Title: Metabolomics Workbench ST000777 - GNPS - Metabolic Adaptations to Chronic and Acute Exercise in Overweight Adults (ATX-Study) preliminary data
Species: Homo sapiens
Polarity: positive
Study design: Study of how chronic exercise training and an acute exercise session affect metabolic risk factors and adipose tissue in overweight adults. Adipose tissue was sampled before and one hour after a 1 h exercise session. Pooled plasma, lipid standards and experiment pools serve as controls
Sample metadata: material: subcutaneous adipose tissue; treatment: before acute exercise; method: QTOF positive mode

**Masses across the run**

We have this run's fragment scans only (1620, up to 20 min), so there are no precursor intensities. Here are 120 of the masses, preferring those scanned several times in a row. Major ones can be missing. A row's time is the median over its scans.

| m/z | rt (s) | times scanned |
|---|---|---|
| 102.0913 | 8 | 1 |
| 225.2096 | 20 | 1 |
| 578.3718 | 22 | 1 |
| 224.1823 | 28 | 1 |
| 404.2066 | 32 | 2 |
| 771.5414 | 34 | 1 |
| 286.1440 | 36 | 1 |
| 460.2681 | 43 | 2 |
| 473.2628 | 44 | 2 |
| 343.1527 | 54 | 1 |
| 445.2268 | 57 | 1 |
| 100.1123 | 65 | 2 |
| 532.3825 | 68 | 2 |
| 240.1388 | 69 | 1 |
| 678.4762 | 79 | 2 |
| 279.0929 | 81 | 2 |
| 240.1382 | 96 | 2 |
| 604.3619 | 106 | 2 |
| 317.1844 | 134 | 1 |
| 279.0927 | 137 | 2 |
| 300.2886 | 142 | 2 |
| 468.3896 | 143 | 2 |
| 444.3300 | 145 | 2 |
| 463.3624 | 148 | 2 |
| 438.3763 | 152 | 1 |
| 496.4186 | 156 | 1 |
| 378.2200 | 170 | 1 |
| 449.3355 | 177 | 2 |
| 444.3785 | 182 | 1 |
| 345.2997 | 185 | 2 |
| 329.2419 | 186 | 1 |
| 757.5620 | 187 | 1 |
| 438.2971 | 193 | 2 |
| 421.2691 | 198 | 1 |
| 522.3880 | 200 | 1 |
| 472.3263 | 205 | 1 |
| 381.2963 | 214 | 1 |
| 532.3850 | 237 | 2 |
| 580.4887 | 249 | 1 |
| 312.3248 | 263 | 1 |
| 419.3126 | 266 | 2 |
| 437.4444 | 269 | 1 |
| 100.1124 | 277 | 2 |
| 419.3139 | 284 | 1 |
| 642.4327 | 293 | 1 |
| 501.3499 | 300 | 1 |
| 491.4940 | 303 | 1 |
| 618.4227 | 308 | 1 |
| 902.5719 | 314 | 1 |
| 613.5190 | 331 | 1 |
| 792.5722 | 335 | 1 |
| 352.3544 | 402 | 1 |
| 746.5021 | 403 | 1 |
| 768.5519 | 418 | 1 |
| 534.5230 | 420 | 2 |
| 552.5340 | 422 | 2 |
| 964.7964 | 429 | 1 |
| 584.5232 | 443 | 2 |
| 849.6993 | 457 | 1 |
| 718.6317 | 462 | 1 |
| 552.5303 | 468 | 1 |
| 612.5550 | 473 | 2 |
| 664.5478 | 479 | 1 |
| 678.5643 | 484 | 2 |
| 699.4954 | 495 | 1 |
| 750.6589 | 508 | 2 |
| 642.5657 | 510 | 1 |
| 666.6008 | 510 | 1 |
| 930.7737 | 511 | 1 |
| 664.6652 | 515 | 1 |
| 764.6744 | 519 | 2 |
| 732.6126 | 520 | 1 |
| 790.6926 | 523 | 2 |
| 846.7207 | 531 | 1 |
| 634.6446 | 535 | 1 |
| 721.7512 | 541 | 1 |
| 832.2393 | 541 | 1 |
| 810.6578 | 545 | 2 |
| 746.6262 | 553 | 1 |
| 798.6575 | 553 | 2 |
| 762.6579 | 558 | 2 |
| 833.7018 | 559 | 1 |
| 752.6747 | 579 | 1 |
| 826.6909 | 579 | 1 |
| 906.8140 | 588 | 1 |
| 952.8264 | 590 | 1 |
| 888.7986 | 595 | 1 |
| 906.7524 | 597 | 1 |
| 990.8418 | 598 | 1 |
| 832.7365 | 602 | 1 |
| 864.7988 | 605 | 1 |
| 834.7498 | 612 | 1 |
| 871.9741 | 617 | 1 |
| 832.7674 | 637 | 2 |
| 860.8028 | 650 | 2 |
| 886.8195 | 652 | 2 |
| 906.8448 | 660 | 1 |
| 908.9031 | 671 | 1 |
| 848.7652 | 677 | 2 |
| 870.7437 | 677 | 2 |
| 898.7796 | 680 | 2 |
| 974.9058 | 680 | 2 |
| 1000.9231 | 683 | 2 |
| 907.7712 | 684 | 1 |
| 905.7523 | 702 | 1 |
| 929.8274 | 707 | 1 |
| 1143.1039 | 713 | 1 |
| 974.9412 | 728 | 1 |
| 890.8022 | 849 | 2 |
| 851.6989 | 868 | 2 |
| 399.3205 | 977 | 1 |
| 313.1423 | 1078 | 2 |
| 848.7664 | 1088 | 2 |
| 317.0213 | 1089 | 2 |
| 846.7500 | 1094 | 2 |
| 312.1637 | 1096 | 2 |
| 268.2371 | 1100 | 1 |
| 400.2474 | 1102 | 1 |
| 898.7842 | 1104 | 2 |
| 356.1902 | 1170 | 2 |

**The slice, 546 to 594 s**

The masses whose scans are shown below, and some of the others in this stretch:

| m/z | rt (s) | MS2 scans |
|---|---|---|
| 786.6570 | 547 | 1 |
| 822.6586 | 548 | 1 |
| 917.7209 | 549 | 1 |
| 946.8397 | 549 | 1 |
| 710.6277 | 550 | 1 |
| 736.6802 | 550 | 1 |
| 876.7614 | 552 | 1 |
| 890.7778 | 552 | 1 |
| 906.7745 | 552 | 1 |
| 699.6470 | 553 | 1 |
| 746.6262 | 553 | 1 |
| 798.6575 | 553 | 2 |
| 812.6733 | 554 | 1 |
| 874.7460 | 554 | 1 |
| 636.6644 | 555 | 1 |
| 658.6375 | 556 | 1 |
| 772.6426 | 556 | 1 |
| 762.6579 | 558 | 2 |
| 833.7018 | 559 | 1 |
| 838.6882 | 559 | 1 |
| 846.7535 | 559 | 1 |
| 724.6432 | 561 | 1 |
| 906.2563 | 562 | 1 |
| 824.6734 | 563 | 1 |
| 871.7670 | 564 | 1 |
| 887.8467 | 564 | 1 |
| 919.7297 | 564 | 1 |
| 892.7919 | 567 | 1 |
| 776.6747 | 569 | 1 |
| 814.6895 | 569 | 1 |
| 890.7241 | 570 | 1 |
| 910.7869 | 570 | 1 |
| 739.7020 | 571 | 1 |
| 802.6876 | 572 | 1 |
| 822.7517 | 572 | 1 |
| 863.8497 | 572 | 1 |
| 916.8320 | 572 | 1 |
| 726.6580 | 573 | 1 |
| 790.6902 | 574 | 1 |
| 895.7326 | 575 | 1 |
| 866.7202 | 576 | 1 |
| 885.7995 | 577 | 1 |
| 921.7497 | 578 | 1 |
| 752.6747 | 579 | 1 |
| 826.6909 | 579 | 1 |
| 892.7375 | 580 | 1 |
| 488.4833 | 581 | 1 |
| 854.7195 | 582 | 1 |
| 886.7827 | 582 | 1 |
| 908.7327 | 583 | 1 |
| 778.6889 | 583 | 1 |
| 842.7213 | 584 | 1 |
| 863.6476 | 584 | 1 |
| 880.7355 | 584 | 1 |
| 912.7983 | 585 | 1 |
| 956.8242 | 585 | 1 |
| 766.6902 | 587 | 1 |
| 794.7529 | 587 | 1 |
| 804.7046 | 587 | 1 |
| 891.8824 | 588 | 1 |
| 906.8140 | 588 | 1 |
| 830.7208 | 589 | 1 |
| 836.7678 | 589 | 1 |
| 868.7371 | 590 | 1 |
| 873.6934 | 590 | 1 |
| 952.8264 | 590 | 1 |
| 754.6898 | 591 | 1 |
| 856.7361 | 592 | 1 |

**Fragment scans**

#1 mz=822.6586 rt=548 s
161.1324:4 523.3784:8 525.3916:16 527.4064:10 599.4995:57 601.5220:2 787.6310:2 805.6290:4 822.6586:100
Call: Likely formula C52H84O6 ([M+NH4]+, ion C52H88NO6+). Likely class: Glycerolipids.
Fragment ions:
  822.6586 = C52H88NO6+ (precursor)
  805.6290 = C52H85O6+ loss of NH3
  599.4995 = C39H67O4+
  527.4064 = C34H55O4+
  525.3916 = C34H53O4+
  523.3784 = C34H51O4+
  161.1324 = C12H17+

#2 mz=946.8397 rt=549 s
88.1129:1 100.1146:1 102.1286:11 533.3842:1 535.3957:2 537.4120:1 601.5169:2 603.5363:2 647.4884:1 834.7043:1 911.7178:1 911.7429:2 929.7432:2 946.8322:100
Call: Small ions: 102.1286 C6H16N+, 88.1129 C5H14N+.

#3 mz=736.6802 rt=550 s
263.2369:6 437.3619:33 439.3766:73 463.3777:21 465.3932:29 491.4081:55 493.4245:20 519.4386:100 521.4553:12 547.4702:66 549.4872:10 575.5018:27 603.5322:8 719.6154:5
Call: Composition C46H90NO5+; not identified further. Some main peaks are unassigned, so the spectrum may be mixed.

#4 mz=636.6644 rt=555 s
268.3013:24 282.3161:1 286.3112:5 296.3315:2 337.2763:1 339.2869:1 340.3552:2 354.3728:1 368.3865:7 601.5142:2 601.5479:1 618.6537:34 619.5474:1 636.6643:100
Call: Tentatively N-[(2S,3R)-3-hydroxyoctadecan-2-yl]tetracosanamide, CCCCCCCCCCCCCCCCCCCCCCCC(=O)NC(C)C(O)CCCCCCCCCCCCCCC or a related isomer (C42H85NO2, [M+H]+).
Fragment ions:
  636.6643 = C42H86NO2+ (precursor)
  618.6537 = C42H84NO+ loss of H2O
  368.3865 = C24H50NO+
  340.3552 = C22H46NO+
  296.3315 = C20H42N+
  286.3112 = C18H40NO+
  268.3013 = C18H38N+

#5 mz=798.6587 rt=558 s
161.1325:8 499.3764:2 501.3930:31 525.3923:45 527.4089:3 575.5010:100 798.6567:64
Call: Ion formula probably C50H88NO6+.
Fragment ions:
  798.6567 = C50H88NO6+ (precursor)
  575.5010 = C37H67O4+
  525.3923 = C34H53O4+
  501.3930 = C32H53O4+
  161.1325 = C12H17+

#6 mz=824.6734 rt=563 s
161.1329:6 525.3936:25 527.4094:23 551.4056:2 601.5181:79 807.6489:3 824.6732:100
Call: Ion formula probably C52H90NO6+.
Fragment ions:
  824.6732 = C52H90NO6+ (precursor)
  601.5181 = C39H69O4+
  527.4094 = C34H55O4+
  525.3936 = C34H53O4+
  161.1329 = C12H17+

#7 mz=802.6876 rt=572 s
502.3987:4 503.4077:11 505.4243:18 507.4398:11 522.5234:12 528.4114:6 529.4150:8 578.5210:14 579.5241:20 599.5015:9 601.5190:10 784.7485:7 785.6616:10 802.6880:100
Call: Composition C50H92NO6+; not identified further. Likely class: Glycerolipids.
Fragment ions:
  802.6880 = C50H92NO6+ (precursor)
  785.6616 = C50H89O6+ loss of NH3
  601.5190 = C39H69O4+
  599.5015 = C39H67O4+
  529.4150 = C33H55NO4+•
  522.5234 = C34H68NO2+
  507.4398 = C32H59O4+
  505.4243 = C32H57O4+
  503.4077 = C32H55O4+
  502.3987 = C32H54O4+•

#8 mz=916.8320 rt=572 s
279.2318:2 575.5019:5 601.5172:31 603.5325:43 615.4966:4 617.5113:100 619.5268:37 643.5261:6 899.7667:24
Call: Likely formula C58H106O6 ([M+NH4]+, ion C58H110NO6+). Likely class: Glycerolipids.
Fragment ions:
  619.5268 = C39H71O5+
  617.5113 = C39H69O5+
  603.5325 = C39H71O4+
  601.5172 = C39H69O4+
  575.5019 = C37H67O4+

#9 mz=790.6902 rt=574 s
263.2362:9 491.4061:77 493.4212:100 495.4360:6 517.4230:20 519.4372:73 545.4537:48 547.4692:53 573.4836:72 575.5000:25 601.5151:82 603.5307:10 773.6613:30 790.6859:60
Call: triacylglycerol; TG 46:3; C49H88O6; [M+NH4]+.
Fragment ions:
  790.6859 = C49H92NO6+ (precursor)
  773.6613 = C49H89O6+ loss of NH3
  603.5307 = C39H71O4+ loss of C10H21NO2
  601.5151 = C39H69O4+ loss of C10H23NO2
  575.5000 = C37H67O4+
  547.4692 = C35H63O4+
  545.4537 = C35H61O4+
  517.4230 = C33H57O4+
  263.2362 = C18H31O+

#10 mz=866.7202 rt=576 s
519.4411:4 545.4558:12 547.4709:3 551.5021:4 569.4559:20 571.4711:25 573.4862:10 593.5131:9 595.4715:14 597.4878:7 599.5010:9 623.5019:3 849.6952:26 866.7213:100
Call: Level 3: TG 52:7 | C55H92O6 | [M+NH4]+.
Fragment ions:
  866.7213 = C55H96NO6+ (precursor)
  849.6952 = C55H93O6+ loss of NH3
  623.5019 = C41H67O4+
  599.5010 = C39H67O4+
  597.4878 = C39H65O4+
  595.4715 = C39H63O4+
  593.5131 = C37H69O5+
  573.4862 = C37H65O4+
  571.4711 = C37H63O4+
  569.4559 = C37H61O4+
  551.5021 = C35H67O4+
  547.4709 = C35H63O4+
  545.4558 = C35H61O4+
  519.4411 = C33H59O4+

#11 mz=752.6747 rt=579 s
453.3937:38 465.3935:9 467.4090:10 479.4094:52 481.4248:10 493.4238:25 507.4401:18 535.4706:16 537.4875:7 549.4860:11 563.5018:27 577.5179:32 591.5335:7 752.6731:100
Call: Level 3: TG 43:1 | C46H86O6 | [M+NH4]+.
Fragment ions:
  752.6731 = C46H90NO6+ (precursor)
  591.5335 = C38H71O4+ loss of C8H19NO2
  577.5179 = C37H69O4+ loss of C9H21NO2
  563.5018 = C36H67O4+ loss of C10H23NO2
  549.4860 = C35H65O4+
  537.4875 = C34H65O4+
  535.4706 = C34H63O4+
  507.4401 = C32H59O4+
  493.4238 = C31H57O4+
  481.4248 = C30H57O4+
  479.4094 = C30H55O4+
  467.4090 = C29H55O4+
  465.3935 = C29H53O4+
  453.3937 = C28H53O4+

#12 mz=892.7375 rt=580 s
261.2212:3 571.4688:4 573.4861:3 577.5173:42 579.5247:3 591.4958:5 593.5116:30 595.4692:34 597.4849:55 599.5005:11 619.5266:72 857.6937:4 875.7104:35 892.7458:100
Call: Level 3: TG 54:8 | C57H94O6 | [M+NH4]+.
Fragment ions:
  892.7458 = C57H98NO6+ (precursor)
  875.7104 = C57H95O6+ loss of NH3
  619.5266 = C39H71O5+
  599.5005 = C39H67O4+
  597.4849 = C39H65O4+
  595.4692 = C39H63O4+
  593.5116 = C37H69O5+
  591.4958 = C37H67O5+
  577.5173 = C37H69O4+
  573.4861 = C37H65O4+
  571.4688 = C37H63O4+
  261.2212 = C18H29O+

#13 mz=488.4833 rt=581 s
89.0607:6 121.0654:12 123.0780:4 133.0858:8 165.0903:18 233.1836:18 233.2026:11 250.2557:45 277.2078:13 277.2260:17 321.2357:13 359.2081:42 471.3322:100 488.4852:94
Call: Small ions: 121.0654 C8H9O+, 89.0607 C4H9O2+.

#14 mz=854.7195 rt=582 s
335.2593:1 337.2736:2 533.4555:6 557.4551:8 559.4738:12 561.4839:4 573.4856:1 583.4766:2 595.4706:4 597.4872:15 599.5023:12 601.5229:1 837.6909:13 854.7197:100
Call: Lipid: TG 51:6 (C54H92O6, [M+NH4]+). Sum composition; the individual chains are not resolved.
Fragment ions:
  854.7197 = C54H96NO6+ (precursor)
  601.5229 = C39H69O4+
  599.5023 = C39H67O4+
  597.4872 = C39H65O4+
  595.4706 = C39H63O4+
  573.4856 = C37H65O4+
  559.4738 = C36H63O4+
  557.4551 = C36H61O4+
  533.4555 = C34H61O4+
  337.2736 = C21H37O3+
  335.2593 = C21H35O3+

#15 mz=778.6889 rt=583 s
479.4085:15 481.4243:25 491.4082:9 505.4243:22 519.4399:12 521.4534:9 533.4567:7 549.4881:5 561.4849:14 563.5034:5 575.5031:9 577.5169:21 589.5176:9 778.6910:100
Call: [M+NH4]+ of TG 45:2, C48H88O6 (rule-based lipid annotation).
Fragment ions:
  778.6910 = C48H92NO6+ (precursor)
  589.5176 = C38H69O4+ loss of C10H23NO2
  577.5169 = C37H69O4+
  575.5031 = C37H67O4+
  563.5034 = C36H67O4+
  561.4849 = C36H65O4+
  549.4881 = C35H65O4+
  533.4567 = C34H61O4+
  521.4534 = C33H61O4+
  519.4399 = C33H59O4+
  505.4243 = C32H57O4+
  491.4082 = C31H55O4+
  481.4243 = C30H57O4+
  479.4085 = C30H55O4+

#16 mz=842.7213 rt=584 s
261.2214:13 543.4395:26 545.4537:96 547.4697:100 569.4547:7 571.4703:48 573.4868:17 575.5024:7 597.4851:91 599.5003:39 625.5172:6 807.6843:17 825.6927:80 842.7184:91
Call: triacylglycerol; TG 50:5; C53H92O6; [M+NH4]+.
Fragment ions:
  842.7184 = C53H96NO6+ (precursor)
  825.6927 = C53H93O6+ loss of NH3
  807.6843 = C53H91O5+ loss of H2O + NH3
  625.5172 = C41H69O4+
  599.5003 = C39H67O4+
  597.4851 = C39H65O4+
  575.5024 = C37H67O4+
  573.4868 = C37H65O4+
  571.4703 = C37H63O4+
  569.4547 = C37H61O4+
  547.4697 = C35H63O4+
  545.4537 = C35H61O4+
  543.4395 = C35H59O4+
  261.2214 = C18H29O+

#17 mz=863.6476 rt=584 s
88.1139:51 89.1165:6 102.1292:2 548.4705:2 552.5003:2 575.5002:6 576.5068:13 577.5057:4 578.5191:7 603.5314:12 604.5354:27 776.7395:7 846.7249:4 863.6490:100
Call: Elutes with scan 16, and together they fit one molecule, C53H92O6, as [M+NH4]+ there and [M+K]+ here. The ion is then C53H92KO6+.
Fragment ions:
  863.6490 = C53H92KO6+ (precursor)
  604.5354 = C41H73K+•
  603.5314 = C39H71O4+
  578.5191 = C39H71K+•
  576.5068 = C39H69K+•
  575.5002 = C37H67O4+

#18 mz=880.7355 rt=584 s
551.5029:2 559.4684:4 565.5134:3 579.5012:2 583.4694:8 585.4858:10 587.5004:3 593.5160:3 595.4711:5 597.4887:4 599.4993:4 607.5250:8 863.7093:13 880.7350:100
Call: Level 3: TG 53:7 | C56H94O6 | [M+NH4]+.
Fragment ions:
  880.7350 = C56H98NO6+ (precursor)
  863.7093 = C56H95O6+ loss of NH3
  597.4887 = C39H65O4+
  595.4711 = C39H63O4+
  593.5160 = C37H69O5+
  587.5004 = C38H67O4+
  585.4858 = C38H65O4+
  583.4694 = C38H63O4+
  559.4684 = C36H63O4+
  551.5029 = C35H67O4+

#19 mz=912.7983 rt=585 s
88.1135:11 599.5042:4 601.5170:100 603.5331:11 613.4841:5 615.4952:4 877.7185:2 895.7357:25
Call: Likely formula C58H102O6 ([M+NH4]+, ion C58H106NO6+). Likely class: Glycerolipids.
Fragment ions:
  613.4841 = C39H65O5+
  603.5331 = C39H71O4+
  601.5170 = C39H69O4+
  599.5042 = C39H67O4+

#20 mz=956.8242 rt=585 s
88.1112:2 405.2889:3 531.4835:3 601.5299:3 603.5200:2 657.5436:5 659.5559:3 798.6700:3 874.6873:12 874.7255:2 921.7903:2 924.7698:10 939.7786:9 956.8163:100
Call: Precursor loses H2O + NH3 to 921.7903. Small ions: 88.1112 C5H14N+.

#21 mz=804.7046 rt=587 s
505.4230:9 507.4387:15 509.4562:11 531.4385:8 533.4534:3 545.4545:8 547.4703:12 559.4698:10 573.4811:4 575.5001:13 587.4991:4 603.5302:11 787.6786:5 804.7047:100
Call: Lipid: TG 47:3 (C50H90O6, [M+NH4]+).
Fragment ions:
  804.7047 = C50H94NO6+ (precursor)
  787.6786 = C50H91O6+ loss of NH3
  575.5001 = C37H67O4+
  559.4698 = C36H63O4+
  547.4703 = C35H63O4+
  545.4545 = C35H61O4+
  533.4534 = C34H61O4+
  531.4385 = C34H59O4+
  509.4562 = C32H61O4+
  507.4387 = C32H59O4+
  505.4230 = C32H57O4+

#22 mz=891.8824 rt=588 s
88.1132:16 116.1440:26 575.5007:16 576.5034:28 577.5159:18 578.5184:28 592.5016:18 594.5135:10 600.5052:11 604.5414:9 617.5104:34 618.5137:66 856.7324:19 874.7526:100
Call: Small ions: 116.1440 C7H18N+, 88.1132 C5H14N+.

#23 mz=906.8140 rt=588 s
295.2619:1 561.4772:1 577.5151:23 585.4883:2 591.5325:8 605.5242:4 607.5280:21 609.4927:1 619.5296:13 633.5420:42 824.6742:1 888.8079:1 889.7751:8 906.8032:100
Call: Ion formula probably C56H108NO7+.
Fragment ions:
  906.8032 = C56H108NO7+ (precursor)
  633.5420 = C40H73O5+
  619.5296 = C39H71O5+
  607.5280 = C38H71O5+
  591.5325 = C38H71O4+

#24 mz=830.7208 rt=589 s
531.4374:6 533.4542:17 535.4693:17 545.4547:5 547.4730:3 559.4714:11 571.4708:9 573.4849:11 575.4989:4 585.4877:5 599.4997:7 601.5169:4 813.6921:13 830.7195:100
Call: Lipid: TG 49:4 (C52H92O6, [M+NH4]+). Only the total of carbons and double bonds is known.
Fragment ions:
  830.7195 = C52H96NO6+ (precursor)
  813.6921 = C52H93O6+ loss of NH3
  601.5169 = C39H69O4+
  599.4997 = C39H67O4+
  585.4877 = C38H65O4+
  573.4849 = C37H65O4+
  571.4708 = C37H63O4+
  559.4714 = C36H63O4+
  547.4730 = C35H63O4+
  545.4547 = C35H61O4+
  535.4693 = C34H63O4+
  533.4542 = C34H61O4+
  531.4374 = C34H59O4+

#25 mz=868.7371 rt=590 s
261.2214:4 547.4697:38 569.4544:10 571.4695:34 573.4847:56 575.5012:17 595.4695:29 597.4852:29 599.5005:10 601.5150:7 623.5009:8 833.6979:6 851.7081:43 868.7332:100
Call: Lipid: TG 52:6 (C55H94O6, [M+NH4]+).
Fragment ions:
  868.7332 = C55H98NO6+ (precursor)
  851.7081 = C55H95O6+ loss of NH3
  833.6979 = C55H93O5+ loss of H2O + NH3
  623.5009 = C41H67O4+
  599.5005 = C39H67O4+
  597.4852 = C39H65O4+
  595.4695 = C39H63O4+
  575.5012 = C37H67O4+
  573.4847 = C37H65O4+
  571.4695 = C37H63O4+
  569.4544 = C37H61O4+
  547.4697 = C35H63O4+
  261.2214 = C18H29O+

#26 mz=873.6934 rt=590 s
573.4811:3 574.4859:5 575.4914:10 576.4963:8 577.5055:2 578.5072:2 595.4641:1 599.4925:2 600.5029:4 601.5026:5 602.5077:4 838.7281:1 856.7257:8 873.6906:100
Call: Appears at about the same time as scan 25, and the two masses fit one molecule, C55H94O6, as [M+NH4]+ there and [M+Na]+ here. That would make the ion C55H94NaO6+.

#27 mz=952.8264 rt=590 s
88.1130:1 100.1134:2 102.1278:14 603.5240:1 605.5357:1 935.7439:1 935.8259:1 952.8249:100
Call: Small ions: 102.1278 C6H16N+, 88.1130 C5H14N+.

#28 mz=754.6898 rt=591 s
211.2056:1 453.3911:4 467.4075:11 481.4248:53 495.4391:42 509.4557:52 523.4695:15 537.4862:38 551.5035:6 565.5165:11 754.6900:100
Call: triacylglycerol; TG 43:0; C46H88O6; [M+NH4]+.
Fragment ions:
  754.6900 = C46H92NO6+ (precursor)
  565.5165 = C36H69O4+ loss of C10H23NO2
  551.5035 = C35H67O4+
  537.4862 = C34H65O4+
  523.4695 = C33H63O4+
  509.4557 = C32H61O4+
  495.4391 = C31H59O4+
  481.4248 = C30H57O4+
  467.4075 = C29H55O4+
  453.3911 = C28H53O4+

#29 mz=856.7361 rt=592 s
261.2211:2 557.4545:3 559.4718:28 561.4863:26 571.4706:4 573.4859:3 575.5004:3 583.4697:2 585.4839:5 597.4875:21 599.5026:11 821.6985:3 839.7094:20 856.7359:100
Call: Level 3: TG 51:5 | C54H94O6 | [M+NH4]+.
Fragment ions:
  856.7359 = C54H98NO6+ (precursor)
  839.7094 = C54H95O6+ loss of NH3
  821.6985 = C54H93O5+ loss of H2O + NH3
  599.5026 = C39H67O4+
  597.4875 = C39H65O4+
  585.4839 = C38H65O4+
  583.4697 = C38H63O4+
  575.5004 = C37H67O4+
  573.4859 = C37H65O4+
  571.4706 = C37H63O4+
  561.4863 = C36H65O4+
  559.4718 = C36H63O4+
  557.4545 = C36H61O4+
  261.2211 = C18H29O+

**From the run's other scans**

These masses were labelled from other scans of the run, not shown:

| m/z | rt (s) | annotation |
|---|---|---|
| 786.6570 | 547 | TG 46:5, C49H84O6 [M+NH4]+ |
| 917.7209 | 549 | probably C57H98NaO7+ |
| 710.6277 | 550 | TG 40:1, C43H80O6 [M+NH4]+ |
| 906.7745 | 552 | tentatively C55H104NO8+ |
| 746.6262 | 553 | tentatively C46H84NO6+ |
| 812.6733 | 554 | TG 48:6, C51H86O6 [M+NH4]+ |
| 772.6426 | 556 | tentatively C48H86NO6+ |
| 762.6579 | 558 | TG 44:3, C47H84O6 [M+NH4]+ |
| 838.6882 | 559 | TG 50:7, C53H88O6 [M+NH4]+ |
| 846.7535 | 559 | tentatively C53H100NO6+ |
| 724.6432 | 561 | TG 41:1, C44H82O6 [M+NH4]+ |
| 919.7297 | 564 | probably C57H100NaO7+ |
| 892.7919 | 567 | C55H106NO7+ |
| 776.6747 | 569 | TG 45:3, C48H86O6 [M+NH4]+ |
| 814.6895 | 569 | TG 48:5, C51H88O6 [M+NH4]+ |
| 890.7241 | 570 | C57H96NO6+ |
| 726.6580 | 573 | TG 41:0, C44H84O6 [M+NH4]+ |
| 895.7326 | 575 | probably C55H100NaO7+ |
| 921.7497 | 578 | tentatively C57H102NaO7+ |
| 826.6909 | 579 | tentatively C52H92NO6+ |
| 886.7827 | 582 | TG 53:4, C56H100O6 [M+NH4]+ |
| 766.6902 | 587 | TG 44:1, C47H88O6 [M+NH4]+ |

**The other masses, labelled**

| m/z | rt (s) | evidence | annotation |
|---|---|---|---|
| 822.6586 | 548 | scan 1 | probably C52H84O6 [M+NH4]+ |
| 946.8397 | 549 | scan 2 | unlabelled |
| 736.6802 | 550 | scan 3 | probably C46H90NO5+ (the spectrum may be mixed) |
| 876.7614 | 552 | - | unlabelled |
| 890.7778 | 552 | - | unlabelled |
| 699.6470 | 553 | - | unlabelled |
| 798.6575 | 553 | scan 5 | tentatively C50H88NO6+ |
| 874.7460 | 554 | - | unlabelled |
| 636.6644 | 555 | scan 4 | tentatively N-[(2S,3R)-3-hydroxyoctadecan-2-yl]tetracosanamide or an isomer, C42H85NO2 [M+H]+ |
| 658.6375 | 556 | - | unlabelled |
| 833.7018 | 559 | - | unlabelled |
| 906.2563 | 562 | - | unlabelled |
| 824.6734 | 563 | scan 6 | tentatively C52H90NO6+ |
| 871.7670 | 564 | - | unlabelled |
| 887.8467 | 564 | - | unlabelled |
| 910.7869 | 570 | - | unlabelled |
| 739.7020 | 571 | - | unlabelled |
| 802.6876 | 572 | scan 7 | C50H92NO6+ |
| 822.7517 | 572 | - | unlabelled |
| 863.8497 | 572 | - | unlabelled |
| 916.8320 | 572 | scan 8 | probably C58H106O6 [M+NH4]+ |
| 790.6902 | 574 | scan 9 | TG 46:3, C49H88O6 [M+NH4]+ |
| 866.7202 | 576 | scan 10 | TG 52:7, C55H92O6 [M+NH4]+ |
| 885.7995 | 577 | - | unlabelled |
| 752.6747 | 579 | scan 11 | TG 43:1, C46H86O6 [M+NH4]+ |
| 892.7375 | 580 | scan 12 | TG 54:8, C57H94O6 [M+NH4]+ |
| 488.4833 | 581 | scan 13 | unlabelled |
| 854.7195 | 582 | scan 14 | TG 51:6, C54H92O6 [M+NH4]+ |
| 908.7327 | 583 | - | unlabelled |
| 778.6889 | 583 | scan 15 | TG 45:2, C48H88O6 [M+NH4]+ |
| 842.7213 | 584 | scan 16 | TG 50:5, C53H92O6 [M+NH4]+ |
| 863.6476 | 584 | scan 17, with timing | probably [M+K]+ of the molecule that gives 842.7213 (TG 50:5) |
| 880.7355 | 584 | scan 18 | TG 53:7, C56H94O6 [M+NH4]+ |
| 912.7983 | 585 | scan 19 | probably C58H102O6 [M+NH4]+ |
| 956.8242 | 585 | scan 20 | unlabelled |
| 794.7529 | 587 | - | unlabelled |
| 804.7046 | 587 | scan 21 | TG 47:3, C50H90O6 [M+NH4]+ |
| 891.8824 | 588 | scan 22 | unlabelled |
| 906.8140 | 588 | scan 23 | tentatively C56H108NO7+ |
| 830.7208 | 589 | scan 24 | TG 49:4, C52H92O6 [M+NH4]+ |
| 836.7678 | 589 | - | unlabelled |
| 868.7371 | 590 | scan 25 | TG 52:6, C55H94O6 [M+NH4]+ |
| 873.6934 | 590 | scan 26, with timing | probably [M+Na]+ of the molecule that gives 868.7371 (TG 52:6) |
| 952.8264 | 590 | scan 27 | unlabelled |
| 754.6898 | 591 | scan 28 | TG 43:0, C46H88O6 [M+NH4]+ |
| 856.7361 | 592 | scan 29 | TG 51:5, C54H94O6 [M+NH4]+ |

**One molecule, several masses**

- At 584 s, 2 masses probably come from one molecule, TG 50:5 (C53H92O6): 842.7213 [M+NH4]+ and 863.6476 [M+K]+.
- At 590 s, 2 masses probably come from one molecule, TG 52:6 (C55H94O6): 868.7371 [M+NH4]+ and 873.6934 [M+Na]+.